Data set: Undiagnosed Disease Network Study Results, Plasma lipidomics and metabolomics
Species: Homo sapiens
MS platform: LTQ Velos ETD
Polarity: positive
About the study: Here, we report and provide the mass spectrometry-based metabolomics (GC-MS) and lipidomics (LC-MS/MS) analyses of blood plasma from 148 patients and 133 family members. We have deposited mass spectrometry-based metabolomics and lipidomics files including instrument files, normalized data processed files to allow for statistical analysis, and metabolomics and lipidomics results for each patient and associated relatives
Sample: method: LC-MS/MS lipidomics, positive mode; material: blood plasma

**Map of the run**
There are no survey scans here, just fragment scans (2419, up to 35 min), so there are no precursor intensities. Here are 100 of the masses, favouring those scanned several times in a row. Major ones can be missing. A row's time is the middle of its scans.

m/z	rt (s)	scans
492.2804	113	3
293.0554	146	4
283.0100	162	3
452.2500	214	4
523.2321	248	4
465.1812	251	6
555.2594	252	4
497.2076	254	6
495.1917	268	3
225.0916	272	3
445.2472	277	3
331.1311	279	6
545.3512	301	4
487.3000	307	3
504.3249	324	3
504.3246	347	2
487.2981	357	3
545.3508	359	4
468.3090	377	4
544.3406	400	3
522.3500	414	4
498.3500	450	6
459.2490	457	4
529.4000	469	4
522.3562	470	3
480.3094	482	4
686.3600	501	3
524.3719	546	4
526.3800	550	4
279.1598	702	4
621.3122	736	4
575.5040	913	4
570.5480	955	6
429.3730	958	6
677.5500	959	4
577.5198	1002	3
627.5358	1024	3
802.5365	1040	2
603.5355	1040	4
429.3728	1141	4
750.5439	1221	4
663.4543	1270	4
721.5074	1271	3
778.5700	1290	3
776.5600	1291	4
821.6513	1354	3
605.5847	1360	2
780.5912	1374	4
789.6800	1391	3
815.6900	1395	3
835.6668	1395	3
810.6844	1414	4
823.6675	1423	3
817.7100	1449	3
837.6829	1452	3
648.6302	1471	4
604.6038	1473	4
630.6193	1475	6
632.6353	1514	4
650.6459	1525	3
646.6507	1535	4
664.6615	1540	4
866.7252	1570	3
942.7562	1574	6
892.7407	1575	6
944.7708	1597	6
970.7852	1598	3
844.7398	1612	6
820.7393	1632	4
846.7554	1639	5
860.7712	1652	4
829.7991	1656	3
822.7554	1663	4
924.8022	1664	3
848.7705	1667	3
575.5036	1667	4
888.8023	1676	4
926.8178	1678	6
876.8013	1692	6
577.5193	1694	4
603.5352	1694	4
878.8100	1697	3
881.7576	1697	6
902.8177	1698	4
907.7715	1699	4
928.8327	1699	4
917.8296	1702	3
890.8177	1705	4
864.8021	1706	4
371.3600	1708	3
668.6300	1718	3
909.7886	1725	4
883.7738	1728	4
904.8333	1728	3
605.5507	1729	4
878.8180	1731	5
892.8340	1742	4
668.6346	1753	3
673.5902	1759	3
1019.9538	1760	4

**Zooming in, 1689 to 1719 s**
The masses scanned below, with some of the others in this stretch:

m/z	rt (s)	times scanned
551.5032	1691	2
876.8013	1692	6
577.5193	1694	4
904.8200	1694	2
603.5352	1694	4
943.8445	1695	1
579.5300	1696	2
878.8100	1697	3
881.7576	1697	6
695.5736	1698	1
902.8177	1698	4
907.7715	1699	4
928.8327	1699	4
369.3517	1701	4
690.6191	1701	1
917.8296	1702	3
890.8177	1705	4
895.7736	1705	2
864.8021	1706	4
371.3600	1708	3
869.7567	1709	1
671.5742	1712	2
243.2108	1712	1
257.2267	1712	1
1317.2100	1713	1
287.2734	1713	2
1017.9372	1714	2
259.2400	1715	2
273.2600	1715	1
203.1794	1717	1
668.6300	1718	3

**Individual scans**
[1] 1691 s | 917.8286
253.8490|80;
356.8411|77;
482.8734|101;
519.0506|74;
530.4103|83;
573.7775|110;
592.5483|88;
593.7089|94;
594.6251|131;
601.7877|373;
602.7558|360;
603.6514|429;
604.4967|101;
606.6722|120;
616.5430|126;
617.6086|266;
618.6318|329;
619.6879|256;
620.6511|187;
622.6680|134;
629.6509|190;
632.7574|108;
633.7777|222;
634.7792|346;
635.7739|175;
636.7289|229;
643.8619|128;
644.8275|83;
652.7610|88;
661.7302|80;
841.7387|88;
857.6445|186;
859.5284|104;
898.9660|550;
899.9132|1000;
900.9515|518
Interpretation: Best ion formula, uncertain: C57H109N2O6+. A better scan would help confirm this.

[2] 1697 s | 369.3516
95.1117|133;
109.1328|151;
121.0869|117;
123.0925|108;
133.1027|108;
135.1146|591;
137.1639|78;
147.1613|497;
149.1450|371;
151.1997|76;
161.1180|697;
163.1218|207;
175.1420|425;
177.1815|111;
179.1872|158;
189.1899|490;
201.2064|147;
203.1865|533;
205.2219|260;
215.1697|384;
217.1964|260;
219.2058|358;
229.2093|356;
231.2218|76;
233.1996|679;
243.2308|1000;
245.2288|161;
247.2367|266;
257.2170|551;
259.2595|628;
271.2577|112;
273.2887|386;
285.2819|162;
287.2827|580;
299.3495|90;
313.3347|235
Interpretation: The ion is C27H45+. A better scan would help confirm this. Some main peaks are unassigned, so the spectrum may be mixed.

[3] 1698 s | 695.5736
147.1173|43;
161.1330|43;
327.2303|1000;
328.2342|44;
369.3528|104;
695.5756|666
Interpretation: Probably CE 20:4, C47H76O2, as [M+Na]+. (p = 0.80).
Fragment ions:
  695.5756 C47H76NaO2+ (precursor)
  369.3528 C27H45+
  327.2303 C20H32NaO2+
  161.1330 C12H17+
  147.1173 C11H15+

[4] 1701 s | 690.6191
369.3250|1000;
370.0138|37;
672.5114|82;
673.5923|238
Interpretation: Elutes with scan 3, and together they fit one molecule, C47H76O2, as [M+Na]+ there and [M+NH4]+ here. That would make the ion C47H80NO2+.

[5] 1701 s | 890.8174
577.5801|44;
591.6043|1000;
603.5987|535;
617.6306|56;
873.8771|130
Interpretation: The ion is C56H108NO6+. A better scan would help confirm this.

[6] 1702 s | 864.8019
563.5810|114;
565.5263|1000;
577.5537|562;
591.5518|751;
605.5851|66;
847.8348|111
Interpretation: The ion is C54H106NO6+. A better scan would help confirm this.

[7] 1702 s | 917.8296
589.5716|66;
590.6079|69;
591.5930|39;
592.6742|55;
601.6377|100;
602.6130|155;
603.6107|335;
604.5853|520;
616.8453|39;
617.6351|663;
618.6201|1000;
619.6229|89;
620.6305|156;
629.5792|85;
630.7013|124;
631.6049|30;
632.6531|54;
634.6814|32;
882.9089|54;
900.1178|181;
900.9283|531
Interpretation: Best ion formula, uncertain: C57H109N2O6+. This ion alone may not settle the call. (p = 0.80).
Fragment ions:
  618.6201 C41H80NO2+
  617.6351 C41H81N2O+
  603.6107 C41H79O2+
  592.6742 C41H86N+

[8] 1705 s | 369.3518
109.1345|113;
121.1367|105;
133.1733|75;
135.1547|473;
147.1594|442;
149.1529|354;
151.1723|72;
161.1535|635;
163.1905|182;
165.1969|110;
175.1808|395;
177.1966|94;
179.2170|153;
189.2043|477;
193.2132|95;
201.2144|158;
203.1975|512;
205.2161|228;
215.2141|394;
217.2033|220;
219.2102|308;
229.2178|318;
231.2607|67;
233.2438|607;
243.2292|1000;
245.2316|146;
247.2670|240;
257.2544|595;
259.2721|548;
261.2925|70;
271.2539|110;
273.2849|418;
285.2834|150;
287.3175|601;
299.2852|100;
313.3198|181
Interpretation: The ion is C27H45+. A better scan would help confirm this. Some main peaks are unassigned, so the spectrum may be mixed.

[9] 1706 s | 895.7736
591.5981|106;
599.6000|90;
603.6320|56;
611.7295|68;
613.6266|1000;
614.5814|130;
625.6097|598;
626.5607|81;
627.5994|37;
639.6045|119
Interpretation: C56H104NaO6+; most likely C56H104O6 as [M+Na]+. No structure assigned. A better scan would help confirm this. (p = 0.92).
Fragment ions:
  639.6045 C42H80NaO2+
  613.6266 C41H82NaO+
  599.6000 C38H79O4+

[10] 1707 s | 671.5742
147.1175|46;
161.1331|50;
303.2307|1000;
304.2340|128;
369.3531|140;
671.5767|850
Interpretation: A weak lead: CE 18:2, C45H76O2, [M+Na]+. (p = 0.58).
Fragment ions:
  671.5767 C45H76NaO2+ (precursor)
  369.3531 C27H45+
  303.2307 C18H32NaO2+
  161.1331 C12H17+
  147.1175 C11H15+

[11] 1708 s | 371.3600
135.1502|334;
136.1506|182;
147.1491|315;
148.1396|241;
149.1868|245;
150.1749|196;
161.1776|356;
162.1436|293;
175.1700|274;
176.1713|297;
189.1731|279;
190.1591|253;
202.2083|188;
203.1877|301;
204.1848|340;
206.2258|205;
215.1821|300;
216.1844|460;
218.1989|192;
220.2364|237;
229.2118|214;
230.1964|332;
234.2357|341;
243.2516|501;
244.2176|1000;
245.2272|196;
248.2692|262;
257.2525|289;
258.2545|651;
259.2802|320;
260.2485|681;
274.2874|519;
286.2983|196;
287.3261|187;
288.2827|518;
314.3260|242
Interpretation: Small ions: 147.1491 C7H19N2O+.

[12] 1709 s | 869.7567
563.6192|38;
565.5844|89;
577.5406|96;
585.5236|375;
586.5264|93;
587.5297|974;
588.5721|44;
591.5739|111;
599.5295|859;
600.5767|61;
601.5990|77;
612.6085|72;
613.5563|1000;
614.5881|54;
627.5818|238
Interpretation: The ion is C54H102NaO6+. A better scan would help confirm this.

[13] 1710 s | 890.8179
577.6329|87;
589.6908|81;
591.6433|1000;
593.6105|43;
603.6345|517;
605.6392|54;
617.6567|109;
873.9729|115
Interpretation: Elutes with scan 9, and the two masses fit one molecule, C56H104O6, as [M+Na]+ there and [M+NH4]+ here. So this ion is probably C56H108NO6+.
Fragment ions:
  591.6433 C41H83O+

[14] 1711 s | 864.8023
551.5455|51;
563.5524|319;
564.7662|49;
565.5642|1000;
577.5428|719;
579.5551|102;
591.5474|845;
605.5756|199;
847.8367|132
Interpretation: The ion is C54H106NO6+. A better scan would help confirm this.

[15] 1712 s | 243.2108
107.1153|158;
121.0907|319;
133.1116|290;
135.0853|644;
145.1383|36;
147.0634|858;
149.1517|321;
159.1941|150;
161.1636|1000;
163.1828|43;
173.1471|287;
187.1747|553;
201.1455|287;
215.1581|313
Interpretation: The ion is C18H27+. A better scan would help confirm this. Some main peaks are unassigned, so the spectrum may be mixed.

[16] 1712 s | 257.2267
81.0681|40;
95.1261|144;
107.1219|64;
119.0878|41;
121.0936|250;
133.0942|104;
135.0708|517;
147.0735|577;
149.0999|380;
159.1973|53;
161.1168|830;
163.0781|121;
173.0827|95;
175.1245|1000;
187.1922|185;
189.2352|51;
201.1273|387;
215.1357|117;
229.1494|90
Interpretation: The ion is C19H29+. A better scan would help confirm this. Some main peaks are unassigned, so the spectrum may be mixed.

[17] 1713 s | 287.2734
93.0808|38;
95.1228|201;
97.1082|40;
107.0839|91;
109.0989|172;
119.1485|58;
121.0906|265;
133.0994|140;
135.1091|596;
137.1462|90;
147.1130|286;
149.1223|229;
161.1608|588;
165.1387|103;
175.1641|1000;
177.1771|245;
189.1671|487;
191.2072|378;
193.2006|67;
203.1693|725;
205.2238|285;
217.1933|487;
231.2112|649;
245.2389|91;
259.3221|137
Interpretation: The ion is C21H35+. A better scan would help confirm this. Some main peaks are unassigned, so the spectrum may be mixed.

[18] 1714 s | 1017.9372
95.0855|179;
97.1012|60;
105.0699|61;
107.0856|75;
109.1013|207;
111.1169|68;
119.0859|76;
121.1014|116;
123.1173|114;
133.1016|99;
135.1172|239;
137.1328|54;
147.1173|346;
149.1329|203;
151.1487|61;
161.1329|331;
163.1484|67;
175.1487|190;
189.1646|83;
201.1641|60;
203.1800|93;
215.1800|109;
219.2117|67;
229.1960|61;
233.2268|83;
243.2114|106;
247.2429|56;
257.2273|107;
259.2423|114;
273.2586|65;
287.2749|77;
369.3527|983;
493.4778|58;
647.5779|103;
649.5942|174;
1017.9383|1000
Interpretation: Small ions: 163.1484 C12H19+, 161.1329 C12H17+, 151.1487 C11H19+, 149.1329 C11H17+, 147.1173 C11H15+, 137.1328 C10H17+, 135.1172 C10H15+, 133.1016 C10H13+, 123.1173 C9H15+, 121.1014 C9H13+, 119.0859 C9H11+, 111.1169 C8H15+, 109.1013 C8H13+, 107.0856 C8H11+, 105.0699 C8H9+, 97.1012 C7H13+, 95.0855 C7H11+.

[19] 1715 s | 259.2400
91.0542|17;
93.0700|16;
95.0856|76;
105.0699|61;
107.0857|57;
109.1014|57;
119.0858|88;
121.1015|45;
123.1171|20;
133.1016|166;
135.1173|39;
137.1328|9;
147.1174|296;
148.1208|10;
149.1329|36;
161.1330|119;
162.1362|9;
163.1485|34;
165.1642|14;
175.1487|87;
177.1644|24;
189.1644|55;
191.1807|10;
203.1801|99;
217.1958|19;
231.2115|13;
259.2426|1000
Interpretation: Small ions: 123.1171 C9H15+, 109.1014 C8H13+, 95.0856 C7H11+, 91.0542 C7H7+.

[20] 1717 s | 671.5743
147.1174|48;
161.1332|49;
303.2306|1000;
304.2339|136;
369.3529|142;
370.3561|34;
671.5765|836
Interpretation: A weak lead: CE 18:2, C45H76O2, [M+Na]+. (p = 0.57).
Fragment ions:
  671.5765 C45H76NaO2+ (precursor)
  369.3529 C27H45+
  303.2306 C18H32NaO2+
  161.1332 C12H17+
  147.1174 C11H15+

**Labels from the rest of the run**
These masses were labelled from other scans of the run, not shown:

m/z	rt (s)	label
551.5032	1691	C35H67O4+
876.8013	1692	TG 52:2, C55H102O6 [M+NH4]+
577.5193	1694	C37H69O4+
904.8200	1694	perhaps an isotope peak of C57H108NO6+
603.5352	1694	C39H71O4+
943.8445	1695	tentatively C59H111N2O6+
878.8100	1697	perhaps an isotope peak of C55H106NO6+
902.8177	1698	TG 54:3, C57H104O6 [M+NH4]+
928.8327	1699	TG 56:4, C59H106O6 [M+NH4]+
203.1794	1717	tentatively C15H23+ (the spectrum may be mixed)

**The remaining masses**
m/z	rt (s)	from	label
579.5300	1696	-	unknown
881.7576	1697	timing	probably [M+Na]+ of the molecule that gives 876.8013 (TG 52:2)
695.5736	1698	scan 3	likely CE 20:4, C47H76O2 [M+Na]+
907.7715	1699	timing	probably [M+Na]+ of the molecule that gives 902.8177 (TG 54:3)
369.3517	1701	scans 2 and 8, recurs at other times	probably C27H45+ (the spectrum may be mixed) (perhaps background, or a peak's tail)
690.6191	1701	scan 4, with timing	probably [M+NH4]+ of the molecule that gives 695.5736 (likely CE 20:4)
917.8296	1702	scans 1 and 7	tentatively C57H109N2O6+
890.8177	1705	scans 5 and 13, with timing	probably [M+NH4]+ of the molecule that gives 895.7736 (C56H104O6)
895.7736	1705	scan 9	probably C56H104O6 [M+Na]+
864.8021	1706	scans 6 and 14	probably C54H106NO6+
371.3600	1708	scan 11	unknown
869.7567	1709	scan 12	probably C54H102NaO6+
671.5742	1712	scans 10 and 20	tentatively CE 18:2, C45H76O2 [M+Na]+
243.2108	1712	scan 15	probably C18H27+ (the spectrum may be mixed)
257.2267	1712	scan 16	probably C19H29+ (the spectrum may be mixed)
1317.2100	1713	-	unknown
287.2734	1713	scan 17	probably C21H35+ (the spectrum may be mixed)
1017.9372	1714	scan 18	unknown
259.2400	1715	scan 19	unknown
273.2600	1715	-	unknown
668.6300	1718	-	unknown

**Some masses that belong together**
- At 1692 s, 2 masses probably come from one molecule, TG 52:2 (C55H102O6): 876.8013 [M+NH4]+ and 881.7576 [M+Na]+.
- At 1698 s, 2 masses probably come from one molecule, likely CE 20:4 (C47H76O2): 695.5736 [M+Na]+ and 690.6191 [M+NH4]+.
- At 1698 s, 2 masses probably come from one molecule, TG 54:3 (C57H104O6): 902.8177 [M+NH4]+ and 907.7715 [M+Na]+.
- At 1705 s, 2 masses probably come from one molecule, C56H104O6: 895.7736 [M+Na]+ and 890.8177 [M+NH4]+.